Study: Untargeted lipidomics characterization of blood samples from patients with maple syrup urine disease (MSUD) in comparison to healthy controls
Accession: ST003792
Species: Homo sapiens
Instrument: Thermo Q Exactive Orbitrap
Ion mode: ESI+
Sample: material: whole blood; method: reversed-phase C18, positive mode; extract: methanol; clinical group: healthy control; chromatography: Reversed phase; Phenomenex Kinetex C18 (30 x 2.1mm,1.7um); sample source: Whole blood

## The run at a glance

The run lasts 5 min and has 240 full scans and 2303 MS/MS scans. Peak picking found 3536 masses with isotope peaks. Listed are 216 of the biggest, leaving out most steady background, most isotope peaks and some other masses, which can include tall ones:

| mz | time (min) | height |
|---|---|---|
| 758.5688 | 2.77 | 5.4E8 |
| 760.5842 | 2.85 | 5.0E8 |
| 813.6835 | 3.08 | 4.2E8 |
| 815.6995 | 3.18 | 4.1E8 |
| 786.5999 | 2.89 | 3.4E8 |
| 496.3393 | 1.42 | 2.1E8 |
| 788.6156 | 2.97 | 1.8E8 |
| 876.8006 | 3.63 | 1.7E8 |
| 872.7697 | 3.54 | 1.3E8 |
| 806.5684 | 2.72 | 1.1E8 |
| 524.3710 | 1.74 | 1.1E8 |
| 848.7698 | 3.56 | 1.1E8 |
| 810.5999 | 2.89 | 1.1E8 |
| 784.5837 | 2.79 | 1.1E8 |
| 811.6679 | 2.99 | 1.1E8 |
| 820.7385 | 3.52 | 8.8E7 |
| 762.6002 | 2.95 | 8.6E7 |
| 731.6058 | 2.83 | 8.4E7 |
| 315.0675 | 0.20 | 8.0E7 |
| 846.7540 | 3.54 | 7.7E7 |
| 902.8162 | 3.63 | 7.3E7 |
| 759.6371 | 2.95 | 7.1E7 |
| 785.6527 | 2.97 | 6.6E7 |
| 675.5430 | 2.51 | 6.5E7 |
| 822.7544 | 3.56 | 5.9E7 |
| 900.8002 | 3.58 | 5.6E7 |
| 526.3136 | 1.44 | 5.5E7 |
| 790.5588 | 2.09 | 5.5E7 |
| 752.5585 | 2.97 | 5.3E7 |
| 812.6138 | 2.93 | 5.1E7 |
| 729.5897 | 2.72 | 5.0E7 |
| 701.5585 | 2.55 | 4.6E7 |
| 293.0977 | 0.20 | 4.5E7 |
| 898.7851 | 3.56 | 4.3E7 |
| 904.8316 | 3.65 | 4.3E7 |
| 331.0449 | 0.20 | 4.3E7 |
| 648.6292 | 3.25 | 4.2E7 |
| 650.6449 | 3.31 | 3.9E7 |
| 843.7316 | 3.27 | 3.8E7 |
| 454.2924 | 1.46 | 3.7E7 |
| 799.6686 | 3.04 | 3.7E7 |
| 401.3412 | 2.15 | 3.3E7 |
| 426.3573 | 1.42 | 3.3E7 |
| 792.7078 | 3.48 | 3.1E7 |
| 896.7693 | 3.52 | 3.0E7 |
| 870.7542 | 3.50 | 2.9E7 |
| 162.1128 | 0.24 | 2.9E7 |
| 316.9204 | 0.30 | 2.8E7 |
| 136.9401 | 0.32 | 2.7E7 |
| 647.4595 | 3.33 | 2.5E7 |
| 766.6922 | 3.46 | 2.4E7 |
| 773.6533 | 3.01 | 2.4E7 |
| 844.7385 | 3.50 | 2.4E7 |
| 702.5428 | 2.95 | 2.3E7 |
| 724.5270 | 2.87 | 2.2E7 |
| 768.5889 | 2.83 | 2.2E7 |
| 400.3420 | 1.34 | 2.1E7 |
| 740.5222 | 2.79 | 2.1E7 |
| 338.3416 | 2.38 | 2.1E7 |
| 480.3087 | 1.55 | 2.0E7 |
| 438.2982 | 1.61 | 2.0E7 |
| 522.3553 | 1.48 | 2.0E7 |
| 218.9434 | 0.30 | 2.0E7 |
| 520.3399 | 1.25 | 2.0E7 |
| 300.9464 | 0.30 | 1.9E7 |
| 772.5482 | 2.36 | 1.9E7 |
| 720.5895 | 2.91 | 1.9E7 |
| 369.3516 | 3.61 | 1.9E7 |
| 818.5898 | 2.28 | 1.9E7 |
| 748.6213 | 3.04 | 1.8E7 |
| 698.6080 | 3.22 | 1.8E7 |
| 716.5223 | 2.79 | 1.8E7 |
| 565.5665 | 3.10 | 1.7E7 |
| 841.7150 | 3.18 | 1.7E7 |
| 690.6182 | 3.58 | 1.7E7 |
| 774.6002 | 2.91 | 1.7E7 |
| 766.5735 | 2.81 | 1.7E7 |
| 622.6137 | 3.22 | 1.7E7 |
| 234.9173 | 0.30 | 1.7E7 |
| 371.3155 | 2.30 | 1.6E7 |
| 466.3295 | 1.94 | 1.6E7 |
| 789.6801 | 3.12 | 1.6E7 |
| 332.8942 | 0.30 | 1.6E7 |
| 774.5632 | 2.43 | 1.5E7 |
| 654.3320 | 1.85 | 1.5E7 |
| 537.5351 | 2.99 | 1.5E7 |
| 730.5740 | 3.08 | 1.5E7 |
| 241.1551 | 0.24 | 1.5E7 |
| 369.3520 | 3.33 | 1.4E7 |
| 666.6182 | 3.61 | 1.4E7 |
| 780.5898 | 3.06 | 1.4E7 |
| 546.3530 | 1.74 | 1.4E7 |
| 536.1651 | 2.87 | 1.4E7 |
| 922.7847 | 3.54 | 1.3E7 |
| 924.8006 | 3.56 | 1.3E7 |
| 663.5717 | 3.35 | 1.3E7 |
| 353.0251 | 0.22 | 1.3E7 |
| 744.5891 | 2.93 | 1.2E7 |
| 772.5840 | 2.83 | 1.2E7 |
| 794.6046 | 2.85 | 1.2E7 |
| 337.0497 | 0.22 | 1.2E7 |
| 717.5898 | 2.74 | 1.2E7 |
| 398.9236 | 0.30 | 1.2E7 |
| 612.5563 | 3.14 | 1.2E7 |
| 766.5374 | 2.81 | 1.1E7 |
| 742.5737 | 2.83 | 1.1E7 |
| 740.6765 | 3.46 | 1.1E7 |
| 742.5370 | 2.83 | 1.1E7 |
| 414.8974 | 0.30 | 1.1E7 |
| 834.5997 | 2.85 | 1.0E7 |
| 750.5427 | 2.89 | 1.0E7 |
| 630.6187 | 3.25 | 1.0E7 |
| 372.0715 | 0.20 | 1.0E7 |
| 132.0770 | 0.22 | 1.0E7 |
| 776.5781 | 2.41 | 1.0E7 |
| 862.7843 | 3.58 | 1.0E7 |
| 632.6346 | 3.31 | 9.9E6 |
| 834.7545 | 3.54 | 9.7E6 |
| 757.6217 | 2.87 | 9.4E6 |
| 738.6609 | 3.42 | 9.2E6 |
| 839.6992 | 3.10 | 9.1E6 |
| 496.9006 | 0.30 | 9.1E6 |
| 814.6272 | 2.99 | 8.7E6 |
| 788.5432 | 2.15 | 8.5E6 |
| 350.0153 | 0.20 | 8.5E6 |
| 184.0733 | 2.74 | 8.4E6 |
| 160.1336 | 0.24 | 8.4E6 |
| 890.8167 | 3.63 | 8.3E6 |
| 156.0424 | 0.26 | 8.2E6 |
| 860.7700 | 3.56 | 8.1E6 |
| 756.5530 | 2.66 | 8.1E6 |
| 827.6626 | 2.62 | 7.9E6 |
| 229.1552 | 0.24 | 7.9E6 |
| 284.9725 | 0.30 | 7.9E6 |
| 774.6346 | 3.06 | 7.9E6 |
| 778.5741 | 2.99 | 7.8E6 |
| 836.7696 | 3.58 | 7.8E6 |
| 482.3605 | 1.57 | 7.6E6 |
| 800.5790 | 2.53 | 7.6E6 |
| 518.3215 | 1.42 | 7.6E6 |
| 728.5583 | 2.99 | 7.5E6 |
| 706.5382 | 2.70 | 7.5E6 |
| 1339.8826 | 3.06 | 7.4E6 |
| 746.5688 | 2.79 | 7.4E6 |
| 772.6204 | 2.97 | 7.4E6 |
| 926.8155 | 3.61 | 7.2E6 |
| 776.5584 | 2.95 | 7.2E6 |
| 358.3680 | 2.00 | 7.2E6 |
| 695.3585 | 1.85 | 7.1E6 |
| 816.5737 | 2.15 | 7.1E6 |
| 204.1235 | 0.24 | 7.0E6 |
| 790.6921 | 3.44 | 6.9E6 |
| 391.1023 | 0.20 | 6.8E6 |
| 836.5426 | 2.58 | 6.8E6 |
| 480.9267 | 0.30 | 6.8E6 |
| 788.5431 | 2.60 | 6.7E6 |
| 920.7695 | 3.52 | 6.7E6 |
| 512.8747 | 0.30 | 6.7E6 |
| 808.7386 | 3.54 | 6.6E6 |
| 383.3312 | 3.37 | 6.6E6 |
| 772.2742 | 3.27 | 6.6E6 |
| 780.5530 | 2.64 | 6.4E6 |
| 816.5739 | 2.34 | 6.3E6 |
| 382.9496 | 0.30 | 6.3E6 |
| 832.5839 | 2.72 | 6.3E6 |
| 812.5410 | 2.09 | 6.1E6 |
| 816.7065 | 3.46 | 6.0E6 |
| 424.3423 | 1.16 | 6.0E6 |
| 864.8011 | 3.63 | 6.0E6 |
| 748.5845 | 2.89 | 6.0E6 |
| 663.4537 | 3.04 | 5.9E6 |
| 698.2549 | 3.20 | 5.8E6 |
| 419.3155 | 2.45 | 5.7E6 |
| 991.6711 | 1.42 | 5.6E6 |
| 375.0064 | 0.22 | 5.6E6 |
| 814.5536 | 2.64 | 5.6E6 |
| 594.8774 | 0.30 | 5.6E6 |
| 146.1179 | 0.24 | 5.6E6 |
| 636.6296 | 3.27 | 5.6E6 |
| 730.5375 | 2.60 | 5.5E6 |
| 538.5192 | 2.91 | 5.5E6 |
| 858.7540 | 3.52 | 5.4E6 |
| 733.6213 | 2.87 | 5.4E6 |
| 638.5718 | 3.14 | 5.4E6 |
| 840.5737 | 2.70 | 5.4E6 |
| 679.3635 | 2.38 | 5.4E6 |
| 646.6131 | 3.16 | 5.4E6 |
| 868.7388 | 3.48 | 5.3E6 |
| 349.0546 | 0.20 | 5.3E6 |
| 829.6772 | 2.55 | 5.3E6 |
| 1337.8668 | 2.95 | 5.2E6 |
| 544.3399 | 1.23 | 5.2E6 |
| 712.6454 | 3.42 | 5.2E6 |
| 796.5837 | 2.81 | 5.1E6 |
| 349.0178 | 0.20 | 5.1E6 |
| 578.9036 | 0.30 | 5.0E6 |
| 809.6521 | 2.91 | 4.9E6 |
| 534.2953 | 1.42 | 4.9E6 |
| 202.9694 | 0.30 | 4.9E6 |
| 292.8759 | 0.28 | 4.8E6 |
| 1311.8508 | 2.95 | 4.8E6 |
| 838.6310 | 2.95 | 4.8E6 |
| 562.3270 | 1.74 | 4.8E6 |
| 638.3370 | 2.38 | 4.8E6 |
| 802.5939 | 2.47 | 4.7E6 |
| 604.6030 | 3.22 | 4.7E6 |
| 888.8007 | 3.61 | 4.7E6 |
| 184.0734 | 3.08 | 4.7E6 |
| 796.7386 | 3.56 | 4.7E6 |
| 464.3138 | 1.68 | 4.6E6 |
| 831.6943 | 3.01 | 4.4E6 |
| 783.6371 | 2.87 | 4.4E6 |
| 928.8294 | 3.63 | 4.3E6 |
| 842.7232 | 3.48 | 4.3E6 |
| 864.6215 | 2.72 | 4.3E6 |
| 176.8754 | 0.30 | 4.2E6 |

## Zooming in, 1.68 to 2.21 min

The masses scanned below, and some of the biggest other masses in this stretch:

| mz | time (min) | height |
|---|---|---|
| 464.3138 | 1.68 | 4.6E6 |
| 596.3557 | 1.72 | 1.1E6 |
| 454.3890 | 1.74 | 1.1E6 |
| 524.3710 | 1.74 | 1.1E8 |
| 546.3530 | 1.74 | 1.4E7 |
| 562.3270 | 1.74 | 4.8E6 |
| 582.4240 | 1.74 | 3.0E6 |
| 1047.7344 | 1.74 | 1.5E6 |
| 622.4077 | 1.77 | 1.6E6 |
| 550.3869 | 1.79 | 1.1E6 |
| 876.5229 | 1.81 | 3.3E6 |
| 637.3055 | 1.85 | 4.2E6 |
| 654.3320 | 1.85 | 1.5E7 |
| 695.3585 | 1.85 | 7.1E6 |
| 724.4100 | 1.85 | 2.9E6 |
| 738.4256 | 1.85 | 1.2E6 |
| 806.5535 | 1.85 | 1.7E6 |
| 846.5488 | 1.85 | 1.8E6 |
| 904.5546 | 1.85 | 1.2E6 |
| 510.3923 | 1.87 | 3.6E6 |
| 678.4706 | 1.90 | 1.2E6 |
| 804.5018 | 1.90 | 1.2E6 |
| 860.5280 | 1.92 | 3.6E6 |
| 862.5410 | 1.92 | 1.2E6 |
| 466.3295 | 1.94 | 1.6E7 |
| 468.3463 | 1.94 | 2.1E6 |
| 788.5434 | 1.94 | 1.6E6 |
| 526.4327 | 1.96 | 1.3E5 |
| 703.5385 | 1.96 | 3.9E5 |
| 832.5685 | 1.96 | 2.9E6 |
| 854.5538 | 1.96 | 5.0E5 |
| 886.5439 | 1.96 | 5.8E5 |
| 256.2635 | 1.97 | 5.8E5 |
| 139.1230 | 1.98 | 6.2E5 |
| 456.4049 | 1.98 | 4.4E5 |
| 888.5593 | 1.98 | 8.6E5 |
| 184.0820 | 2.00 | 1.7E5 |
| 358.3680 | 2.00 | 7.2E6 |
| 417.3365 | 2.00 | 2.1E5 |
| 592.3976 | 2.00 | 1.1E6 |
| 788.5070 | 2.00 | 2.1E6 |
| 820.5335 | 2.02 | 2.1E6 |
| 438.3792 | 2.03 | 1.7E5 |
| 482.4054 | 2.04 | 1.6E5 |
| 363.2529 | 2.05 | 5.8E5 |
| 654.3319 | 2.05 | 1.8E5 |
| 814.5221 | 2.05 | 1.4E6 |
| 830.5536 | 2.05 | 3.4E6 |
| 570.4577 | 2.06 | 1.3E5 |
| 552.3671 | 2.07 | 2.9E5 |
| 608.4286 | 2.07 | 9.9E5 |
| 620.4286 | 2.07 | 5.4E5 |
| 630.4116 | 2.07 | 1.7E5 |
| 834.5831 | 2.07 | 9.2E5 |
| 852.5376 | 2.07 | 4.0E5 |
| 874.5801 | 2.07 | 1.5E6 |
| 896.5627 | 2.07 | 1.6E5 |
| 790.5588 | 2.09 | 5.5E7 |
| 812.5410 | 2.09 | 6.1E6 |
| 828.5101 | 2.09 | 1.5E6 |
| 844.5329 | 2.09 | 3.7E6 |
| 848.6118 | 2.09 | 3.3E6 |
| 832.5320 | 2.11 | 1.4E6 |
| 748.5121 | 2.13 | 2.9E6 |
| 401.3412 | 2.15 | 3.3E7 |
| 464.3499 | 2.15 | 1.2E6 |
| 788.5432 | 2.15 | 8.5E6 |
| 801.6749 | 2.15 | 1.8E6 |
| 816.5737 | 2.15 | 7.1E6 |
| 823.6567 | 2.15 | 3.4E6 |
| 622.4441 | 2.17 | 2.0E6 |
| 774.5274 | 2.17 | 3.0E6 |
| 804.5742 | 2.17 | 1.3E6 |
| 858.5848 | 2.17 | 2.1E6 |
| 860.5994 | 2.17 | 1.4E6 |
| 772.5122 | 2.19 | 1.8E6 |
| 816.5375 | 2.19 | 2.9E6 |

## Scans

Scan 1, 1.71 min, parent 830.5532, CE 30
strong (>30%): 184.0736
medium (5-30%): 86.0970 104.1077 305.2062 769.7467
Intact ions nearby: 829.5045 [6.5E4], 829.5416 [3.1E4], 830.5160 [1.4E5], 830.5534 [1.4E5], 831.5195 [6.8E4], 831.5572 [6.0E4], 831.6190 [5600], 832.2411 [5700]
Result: Ion formula probably C44H81NO11P+. This scan alone may not settle the call. The spectrum may be mixed.

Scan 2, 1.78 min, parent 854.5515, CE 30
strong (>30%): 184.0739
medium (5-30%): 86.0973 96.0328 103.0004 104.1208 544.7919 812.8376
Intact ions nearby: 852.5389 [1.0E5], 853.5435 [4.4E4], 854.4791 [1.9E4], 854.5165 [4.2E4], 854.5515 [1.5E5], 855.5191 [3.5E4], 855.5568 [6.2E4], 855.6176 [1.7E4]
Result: Ion formula probably C44H82NNaO11P+. Class: Glycerophospholipids. Another ion of the same compound would help confirm this.

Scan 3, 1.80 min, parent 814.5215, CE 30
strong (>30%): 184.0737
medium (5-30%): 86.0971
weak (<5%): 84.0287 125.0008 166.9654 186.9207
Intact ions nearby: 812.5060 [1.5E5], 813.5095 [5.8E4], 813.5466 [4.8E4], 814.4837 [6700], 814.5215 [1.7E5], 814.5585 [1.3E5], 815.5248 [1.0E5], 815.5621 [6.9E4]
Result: Ion formula probably C43H77NO11P+.

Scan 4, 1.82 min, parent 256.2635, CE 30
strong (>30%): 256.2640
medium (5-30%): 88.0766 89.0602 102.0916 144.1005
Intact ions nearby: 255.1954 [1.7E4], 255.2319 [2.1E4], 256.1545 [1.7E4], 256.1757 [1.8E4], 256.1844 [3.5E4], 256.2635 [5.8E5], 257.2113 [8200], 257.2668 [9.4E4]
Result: Composition C16H34NO+; not identified further.
Candidates for C16H33NO [M+H]+, with the chance of each:
Palmitamide, CCCCCCCCCCCCCCCC(N)=O: 33%
4-Dodecylmorpholine, CCCCCCCCCCCCN1CCOCC1: 5%
N-(12-methyltridecyl)acetamide, CC(=O)NCCCCCCCCCCCC(C)C: 5%
something else: 57%

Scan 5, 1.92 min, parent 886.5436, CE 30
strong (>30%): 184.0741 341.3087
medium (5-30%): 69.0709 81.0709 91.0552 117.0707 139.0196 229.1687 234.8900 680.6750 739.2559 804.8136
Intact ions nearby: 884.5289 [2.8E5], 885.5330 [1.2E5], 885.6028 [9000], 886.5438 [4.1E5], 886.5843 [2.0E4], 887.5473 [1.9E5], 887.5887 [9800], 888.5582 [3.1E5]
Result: No confident match or formula.

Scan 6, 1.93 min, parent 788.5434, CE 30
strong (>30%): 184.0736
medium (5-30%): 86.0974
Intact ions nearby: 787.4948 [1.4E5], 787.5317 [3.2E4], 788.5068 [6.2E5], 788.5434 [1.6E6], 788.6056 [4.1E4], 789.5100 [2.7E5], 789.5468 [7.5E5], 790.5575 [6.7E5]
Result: Peaks explained: 184.0736 C5H15NO4P+, 86.0974 C5H12N+. Likely the lipid PS 36:2 (C42H78NO10P, [M+H]+).

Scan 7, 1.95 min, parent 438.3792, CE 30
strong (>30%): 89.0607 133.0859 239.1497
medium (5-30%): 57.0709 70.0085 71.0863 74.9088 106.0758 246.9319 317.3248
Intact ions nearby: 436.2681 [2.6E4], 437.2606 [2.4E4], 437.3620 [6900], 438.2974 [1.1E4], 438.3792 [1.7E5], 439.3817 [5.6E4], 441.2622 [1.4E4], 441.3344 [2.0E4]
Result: Likely formula C23H48O6 ([M+NH4]+, ion C23H52NO6+). Class: Organooxygen compounds. This scan alone may not settle the call.

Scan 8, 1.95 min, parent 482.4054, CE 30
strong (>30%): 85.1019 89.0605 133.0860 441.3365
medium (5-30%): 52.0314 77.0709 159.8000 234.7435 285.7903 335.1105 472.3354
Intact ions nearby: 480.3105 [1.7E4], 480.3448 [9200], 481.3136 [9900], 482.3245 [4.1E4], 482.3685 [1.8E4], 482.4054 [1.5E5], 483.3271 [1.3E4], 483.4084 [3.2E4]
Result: Likely formula C25H52O7 ([M+NH4]+, ion C25H56NO7+). Class: Organooxygen compounds. This scan alone may not settle the call.
Candidates for C25H52O7 [M+NH4]+, with the chance of each:
CCCCCCCCCCCCCOCCOCCOCCOCCOCCOCCO: 44%
CC(C)CCCCCCCCCCOCCOCCOCCOCCOCCOCCO: 5%
something else: 51%

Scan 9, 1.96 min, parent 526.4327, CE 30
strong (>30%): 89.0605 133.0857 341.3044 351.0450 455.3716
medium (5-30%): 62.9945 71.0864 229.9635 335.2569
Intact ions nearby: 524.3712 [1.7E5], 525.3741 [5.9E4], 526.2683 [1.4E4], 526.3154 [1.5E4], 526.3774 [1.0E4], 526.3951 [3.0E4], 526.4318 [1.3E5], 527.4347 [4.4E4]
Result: Composition C27H60NO8+; not identified further. This scan alone may not settle the call.

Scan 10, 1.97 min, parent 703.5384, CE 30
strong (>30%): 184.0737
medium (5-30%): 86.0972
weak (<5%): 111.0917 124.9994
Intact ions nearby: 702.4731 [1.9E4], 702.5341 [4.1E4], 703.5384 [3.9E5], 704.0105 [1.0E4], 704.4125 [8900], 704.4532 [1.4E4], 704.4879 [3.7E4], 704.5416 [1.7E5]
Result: A weak lead: SM 33:2;O3, C38H75N2O7P, [M+H]+.

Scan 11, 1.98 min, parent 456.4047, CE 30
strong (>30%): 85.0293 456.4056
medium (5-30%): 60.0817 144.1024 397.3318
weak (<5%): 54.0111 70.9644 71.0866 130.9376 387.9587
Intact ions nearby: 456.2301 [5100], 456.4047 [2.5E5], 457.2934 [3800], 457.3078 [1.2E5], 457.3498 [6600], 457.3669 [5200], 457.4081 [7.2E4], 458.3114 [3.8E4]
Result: acylcarnitine; CAR 20:0; C27H53NO4; [M+H]+. The spectrum gives chain length, not branching or attachment site.

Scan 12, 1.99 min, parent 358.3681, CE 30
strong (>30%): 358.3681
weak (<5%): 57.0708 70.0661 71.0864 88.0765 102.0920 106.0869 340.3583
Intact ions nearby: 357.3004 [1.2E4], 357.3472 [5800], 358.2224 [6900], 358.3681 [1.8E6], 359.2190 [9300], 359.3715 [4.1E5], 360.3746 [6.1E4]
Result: Level 4: C22H47NO2 | [M+H]+.

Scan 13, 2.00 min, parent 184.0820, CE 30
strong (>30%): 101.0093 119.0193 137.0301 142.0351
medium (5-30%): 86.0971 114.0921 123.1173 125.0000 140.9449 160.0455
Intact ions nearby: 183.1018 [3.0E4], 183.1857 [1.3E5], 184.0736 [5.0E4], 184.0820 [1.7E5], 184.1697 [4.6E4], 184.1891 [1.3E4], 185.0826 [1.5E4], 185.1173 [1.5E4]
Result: Precursor loses C3H6 to 142.0351.

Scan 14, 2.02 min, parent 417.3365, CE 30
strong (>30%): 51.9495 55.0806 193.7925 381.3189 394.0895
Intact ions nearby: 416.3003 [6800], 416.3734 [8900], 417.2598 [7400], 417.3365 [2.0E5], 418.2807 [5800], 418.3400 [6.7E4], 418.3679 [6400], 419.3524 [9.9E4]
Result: Ion formula probably C27H45O3+. Some main peaks are unassigned, so the spectrum may be mixed.

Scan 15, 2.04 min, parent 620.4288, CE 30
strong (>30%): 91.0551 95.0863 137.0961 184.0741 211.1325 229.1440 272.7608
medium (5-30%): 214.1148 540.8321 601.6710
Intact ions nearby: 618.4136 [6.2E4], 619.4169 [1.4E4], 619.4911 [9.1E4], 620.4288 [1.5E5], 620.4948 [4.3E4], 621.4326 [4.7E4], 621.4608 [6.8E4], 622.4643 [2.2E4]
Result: PC 24:1, C32H62NO8P, [M+H]+; phosphatidylcholine by its class-specific fragments.

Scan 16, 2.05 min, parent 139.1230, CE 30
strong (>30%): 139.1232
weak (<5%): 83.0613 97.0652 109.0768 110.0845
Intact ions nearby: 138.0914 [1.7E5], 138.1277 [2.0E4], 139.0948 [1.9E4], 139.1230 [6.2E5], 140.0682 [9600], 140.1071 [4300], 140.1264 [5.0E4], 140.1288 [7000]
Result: Likely formula C8H14N2 ([M+H]+, ion C8H15N2+).

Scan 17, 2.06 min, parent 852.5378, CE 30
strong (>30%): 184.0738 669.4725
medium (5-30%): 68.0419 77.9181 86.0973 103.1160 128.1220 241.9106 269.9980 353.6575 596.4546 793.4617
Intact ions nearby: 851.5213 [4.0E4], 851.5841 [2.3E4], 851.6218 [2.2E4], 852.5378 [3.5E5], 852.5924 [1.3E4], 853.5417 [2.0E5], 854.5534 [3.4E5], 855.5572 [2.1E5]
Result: Ion formula probably C44H80NNaO11P+. Another ion of the same compound would help confirm this.

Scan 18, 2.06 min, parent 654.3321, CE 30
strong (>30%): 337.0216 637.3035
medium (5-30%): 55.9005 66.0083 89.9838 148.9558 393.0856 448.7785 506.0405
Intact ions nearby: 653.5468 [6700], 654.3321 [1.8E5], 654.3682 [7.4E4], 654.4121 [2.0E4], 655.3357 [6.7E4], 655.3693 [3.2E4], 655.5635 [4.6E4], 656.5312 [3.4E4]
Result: Ion formula probably C33H54NO8P2+. Another ion of the same compound would help confirm this.

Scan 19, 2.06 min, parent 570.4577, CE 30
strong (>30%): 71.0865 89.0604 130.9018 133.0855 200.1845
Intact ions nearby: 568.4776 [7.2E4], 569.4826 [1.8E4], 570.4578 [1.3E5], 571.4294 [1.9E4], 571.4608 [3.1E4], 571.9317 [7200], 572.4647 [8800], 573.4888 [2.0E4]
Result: [M+NH4]+ of C29H60O9; a weak lead is CCCCCCCCCCCCCOCCOCCOCCOCCOCCOCCOCCOCCO or something close to it.
Candidates for C29H60O9 [M+NH4]+, with the chance of each:
CCCCCCCCCCCCCOCCOCCOCCOCCOCCOCCOCCOCCO: 7%
CCCCCCCCOCCOCCOCCOCCOCCOCCOCCOCCOCCCCC: 4%
CC(C)CCCCCCCCCCOCCOCCOCCOCCOCCOCCOCCOCCO: 3%
CCCCCCCCOCCOCCOCCOCCOCCOCCOCCOCCOCC(C)CC: 3%
something else: 83%

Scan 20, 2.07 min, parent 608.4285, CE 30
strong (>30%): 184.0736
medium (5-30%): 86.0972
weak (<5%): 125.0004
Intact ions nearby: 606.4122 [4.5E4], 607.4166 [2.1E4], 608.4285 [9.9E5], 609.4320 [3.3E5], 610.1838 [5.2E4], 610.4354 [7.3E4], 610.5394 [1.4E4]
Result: Likely the lipid PC 23:0 (C31H62NO8P, [M+H]+).

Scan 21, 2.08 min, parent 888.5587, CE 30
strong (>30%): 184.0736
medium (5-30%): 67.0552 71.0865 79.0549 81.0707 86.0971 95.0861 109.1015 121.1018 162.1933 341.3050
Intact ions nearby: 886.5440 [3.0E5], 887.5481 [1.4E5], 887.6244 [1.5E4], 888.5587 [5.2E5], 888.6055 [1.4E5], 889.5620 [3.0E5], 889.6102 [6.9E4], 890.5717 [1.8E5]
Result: No annotation.

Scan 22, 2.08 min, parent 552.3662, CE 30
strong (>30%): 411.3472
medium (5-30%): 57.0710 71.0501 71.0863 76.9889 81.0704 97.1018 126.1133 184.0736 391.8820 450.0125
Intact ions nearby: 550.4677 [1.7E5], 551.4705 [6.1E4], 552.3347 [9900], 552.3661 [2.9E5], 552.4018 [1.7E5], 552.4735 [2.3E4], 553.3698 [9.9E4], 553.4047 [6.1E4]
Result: Peaks explained: 184.0736 C5H15NO4P+, 71.0863 C5H11+, 71.0501 C4H7O+. Ion formula probably C27H55NO8P+.

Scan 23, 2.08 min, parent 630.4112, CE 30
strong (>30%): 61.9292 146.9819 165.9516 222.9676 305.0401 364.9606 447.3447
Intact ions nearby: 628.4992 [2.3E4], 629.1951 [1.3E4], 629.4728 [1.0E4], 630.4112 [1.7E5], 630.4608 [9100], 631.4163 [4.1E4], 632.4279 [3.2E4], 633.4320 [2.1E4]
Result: Elutes with scan 20, and together they fit one molecule, C31H62NO8P, as [M+H]+ there and [M+Na]+ here. So this ion is probably C31H62NNaO8P+.

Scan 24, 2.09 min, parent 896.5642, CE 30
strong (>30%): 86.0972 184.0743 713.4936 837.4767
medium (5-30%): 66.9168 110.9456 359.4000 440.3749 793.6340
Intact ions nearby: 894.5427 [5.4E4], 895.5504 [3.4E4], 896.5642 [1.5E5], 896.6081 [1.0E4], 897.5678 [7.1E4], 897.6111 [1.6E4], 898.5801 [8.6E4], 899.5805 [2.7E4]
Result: Assigned ions: 713.4936 C43H70O6P+, 440.3749 C26H50NO4+, 184.0743 C5H15NO4P+, 86.0972 C5H12N+. Likely formula C48H82NO12P ([M+H]+, ion C48H83NO12P+).
Candidates for C48H82NO12P [M+H]+, with the chance of each:
CCCCCC(O)C=CC1C(=O)CC(O)C1CC=CCCCC(=O)OCC(COP(=O)([O-])OCC[N+](C)(C)C)OC(=O)CCCCCCCCCCc1oc(CCC)c(C)c1C: 11%
CCCCCC(O)C=CC1C(=O)CC(O)C1CC=CCCCC(=O)OC(COC(=O)CCCCCCCCCCc1oc(CCC)c(C)c1C)COP(=O)([O-])OCC[N+](C)(C)C: 4%
CCCCCC(O)C=CC=CC=CC=CC(O)C(O)CCCC(=O)OCC(COP(=O)([O-])OCC[N+](C)(C)C)OC(=O)CCCCCCCCCCc1oc(CCC)c(C)c1C: 4%
CCCCCC(O)C=CC=CC=CC=CC(O)C(O)CCCC(=O)OC(COC(=O)CCCCCCCCCCc1oc(CCC)c(C)c1C)COP(=O)([O-])OCC[N+](C)(C)C: 4%
something else: 77%

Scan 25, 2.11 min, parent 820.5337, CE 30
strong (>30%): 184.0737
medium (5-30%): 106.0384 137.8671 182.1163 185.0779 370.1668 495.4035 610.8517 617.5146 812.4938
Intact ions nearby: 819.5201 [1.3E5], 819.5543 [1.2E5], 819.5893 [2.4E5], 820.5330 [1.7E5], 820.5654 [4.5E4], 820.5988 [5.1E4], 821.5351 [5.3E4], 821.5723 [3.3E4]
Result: Likely formula C42H78NO12P ([M+H]+, ion C42H79NO12P+).
Candidates for C42H78NO12P [M+H]+, with the chance of each:
CCCCCCCCCCCCCC(=O)OCC(COP(=O)([O-])OCC[N+](C)(C)C)OC(=O)CCCCC(=O)CC1C(O)CC(O)C1C=CC(O)CCCCC: 6%
CCCCCCCCCCCCCC(=O)OC(COC(=O)CCCCC(=O)CC1C(O)CC(O)C1C=CC(O)CCCCC)COP(=O)([O-])OCC[N+](C)(C)C: 4%
something else: 90%

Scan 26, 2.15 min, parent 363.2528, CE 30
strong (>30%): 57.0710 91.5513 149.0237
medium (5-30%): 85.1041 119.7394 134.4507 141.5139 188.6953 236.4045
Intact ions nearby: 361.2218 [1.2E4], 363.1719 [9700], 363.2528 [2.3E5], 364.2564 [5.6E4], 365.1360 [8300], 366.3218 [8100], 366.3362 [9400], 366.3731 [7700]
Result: Assigned product ions: 149.0237 C8H5O3+, 57.0710 C4H9+. Likely Diheptyl phthalate, CCCCCCCOC(=O)c1ccccc1C(=O)OCCCCCCC or a close isomer (C22H34O4, [M+H]+). Class: Benzene and substituted derivatives.
Candidates for C22H34O4 [M+H]+, with the chance of each:
Diheptyl phthalate, CCCCCCCOC(=O)c1ccccc1C(=O)OCCCCCCC: 34%
Diisoheptyl phthalate, CC(C)CCCCOC(=O)c1ccccc1C(=O)OCCCCC(C)C: 13%
CC(C)CCCCCOC(=O)c1ccccc1C(=O)OCCCC(C)C (in silico): 3%
Butyl decyl phthalate, CCCCCCCCCCOC(=O)c1ccccc1C(=O)OCCCC: 3%
something else: 47%

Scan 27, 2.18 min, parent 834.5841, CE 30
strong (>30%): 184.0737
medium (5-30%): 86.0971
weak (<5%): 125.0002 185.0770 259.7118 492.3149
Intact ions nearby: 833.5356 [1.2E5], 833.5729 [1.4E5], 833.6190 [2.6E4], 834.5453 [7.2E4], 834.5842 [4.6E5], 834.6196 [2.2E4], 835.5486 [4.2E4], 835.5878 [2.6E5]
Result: Fragments: 184.0737 C5H15NO4P+, 86.0971 C5H12N+. A weak lead: PC 36:2;O3, C44H84NO11P, [M+H]+.

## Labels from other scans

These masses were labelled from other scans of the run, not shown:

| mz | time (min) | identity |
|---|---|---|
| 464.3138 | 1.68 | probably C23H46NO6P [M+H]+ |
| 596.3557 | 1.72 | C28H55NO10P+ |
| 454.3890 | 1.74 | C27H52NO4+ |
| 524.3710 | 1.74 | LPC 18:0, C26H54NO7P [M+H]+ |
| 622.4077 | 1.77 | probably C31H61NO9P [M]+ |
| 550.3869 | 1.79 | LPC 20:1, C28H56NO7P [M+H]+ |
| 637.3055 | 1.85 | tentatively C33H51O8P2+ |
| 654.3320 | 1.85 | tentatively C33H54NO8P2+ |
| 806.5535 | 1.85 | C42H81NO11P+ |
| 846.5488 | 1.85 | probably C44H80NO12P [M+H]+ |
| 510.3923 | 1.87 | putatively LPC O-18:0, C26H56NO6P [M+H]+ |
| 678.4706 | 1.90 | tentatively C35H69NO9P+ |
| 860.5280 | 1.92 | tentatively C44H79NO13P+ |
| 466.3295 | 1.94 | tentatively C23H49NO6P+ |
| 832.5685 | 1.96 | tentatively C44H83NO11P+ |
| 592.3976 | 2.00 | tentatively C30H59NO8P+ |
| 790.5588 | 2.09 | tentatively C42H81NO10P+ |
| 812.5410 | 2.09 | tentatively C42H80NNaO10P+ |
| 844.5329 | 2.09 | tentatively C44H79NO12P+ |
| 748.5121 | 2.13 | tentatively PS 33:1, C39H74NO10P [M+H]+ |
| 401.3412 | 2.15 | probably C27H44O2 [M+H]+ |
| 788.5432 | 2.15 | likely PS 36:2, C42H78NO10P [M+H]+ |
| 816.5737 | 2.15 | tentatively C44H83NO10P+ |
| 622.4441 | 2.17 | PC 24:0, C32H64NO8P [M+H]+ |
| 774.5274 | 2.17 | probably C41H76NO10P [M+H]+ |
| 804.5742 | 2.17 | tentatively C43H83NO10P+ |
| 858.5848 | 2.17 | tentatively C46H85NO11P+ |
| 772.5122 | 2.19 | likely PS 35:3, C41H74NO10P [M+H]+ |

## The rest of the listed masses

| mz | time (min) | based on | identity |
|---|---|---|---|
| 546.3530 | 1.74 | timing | probably [M+Na]+ of the molecule that gives 524.3710 (LPC 18:0) |
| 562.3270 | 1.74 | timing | probably [M+K]+ of the molecule that gives 524.3710 (LPC 18:0) |
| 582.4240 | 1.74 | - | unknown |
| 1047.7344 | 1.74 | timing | probably [2M+H]+ of the molecule that gives 524.3710 (LPC 18:0) |
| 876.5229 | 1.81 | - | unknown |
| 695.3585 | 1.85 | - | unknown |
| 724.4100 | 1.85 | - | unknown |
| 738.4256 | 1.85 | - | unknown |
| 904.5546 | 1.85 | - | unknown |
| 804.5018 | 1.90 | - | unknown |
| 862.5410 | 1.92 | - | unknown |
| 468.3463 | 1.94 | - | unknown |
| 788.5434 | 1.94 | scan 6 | likely PS 36:2, C42H78NO10P [M+H]+ |
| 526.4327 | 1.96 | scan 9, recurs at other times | probably C27H60NO8+ (perhaps background, or a peak's tail) |
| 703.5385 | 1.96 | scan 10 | tentatively SM 33:2;O3, C38H75N2O7P [M+H]+ |
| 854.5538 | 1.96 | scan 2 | tentatively C44H82NNaO11P+ |
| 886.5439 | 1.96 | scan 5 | unknown |
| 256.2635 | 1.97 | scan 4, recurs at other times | C16H34NO+ (perhaps background, or a peak's tail) |
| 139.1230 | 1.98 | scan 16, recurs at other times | probably C8H14N2 [M+H]+ (perhaps background, or a peak's tail) |
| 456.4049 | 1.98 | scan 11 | CAR 20:0, C27H53NO4 [M+H]+ |
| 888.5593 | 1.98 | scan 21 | unknown |
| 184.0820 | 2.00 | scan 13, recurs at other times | unknown (perhaps background, or a peak's tail) |
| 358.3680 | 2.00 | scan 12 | probably C22H47NO2 [M+H]+ |
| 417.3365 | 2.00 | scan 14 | tentatively C27H45O3+ (the spectrum may be mixed) |
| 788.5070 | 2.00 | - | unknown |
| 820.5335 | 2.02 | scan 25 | probably C42H78NO12P [M+H]+ |
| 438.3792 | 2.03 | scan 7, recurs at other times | probably C23H48O6 [M+NH4]+ (perhaps background, or a peak's tail) |
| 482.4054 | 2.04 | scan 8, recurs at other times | probably C25H52O7 [M+NH4]+ (perhaps background, or a peak's tail) |
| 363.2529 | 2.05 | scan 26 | likely Diheptyl phthalate or an isomer, C22H34O4 [M+H]+, usually a lab contaminant |
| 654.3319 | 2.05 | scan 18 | tentatively C33H54NO8P2+ |
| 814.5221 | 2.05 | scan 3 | tentatively C43H77NO11P+ |
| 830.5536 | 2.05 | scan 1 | tentatively C44H81NO11P+ (the spectrum may be mixed) |
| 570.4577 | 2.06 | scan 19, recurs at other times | tentatively CCCCCCCCCCCCCOCCOCCOCCOCCOCCOCCOCCOCCO or an isomer, C29H60O9 [M+NH4]+, usually a lab contaminant (perhaps background, or a peak's tail) |
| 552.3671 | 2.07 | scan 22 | tentatively C27H55NO8P+ |
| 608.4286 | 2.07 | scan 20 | likely PC 23:0, C31H62NO8P [M+H]+ |
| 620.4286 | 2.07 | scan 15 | PC 24:1, C32H62NO8P [M+H]+ |
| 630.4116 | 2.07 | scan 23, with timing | probably [M+Na]+ of the molecule that gives 608.4286 (likely PC 23:0) |
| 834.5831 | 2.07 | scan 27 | tentatively PC 36:2;O3, C44H84NO11P [M+H]+ |
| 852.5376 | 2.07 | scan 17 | tentatively C44H80NNaO11P+ |
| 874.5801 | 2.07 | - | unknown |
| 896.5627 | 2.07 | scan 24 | probably C48H82NO12P [M+H]+ |
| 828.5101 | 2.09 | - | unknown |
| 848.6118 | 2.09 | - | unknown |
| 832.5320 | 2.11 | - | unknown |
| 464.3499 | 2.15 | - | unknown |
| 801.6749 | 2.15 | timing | probably [2M+H]+ of the molecule that gives 401.3412 (C27H44O2) |
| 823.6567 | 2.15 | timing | probably [2M+Na]+ of the molecule that gives 401.3412 (C27H44O2) |
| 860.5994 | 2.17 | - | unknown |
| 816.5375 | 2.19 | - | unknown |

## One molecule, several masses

- At 1.74 min, 4 masses probably come from one molecule, LPC 18:0 (C26H54NO7P): 524.3710 [M+H]+, 546.3530 [M+Na]+, 562.3270 [M+K]+ and 1047.7344 [2M+H]+.
- At 2.07 min, 2 masses probably come from one molecule, likely PC 23:0 (C31H62NO8P): 608.4286 [M+H]+ and 630.4116 [M+Na]+.
- At 2.15 min, 3 masses probably come from one molecule, C27H44O2: 401.3412 [M+H]+, 801.6749 [2M+H]+ and 823.6567 [2M+Na]+.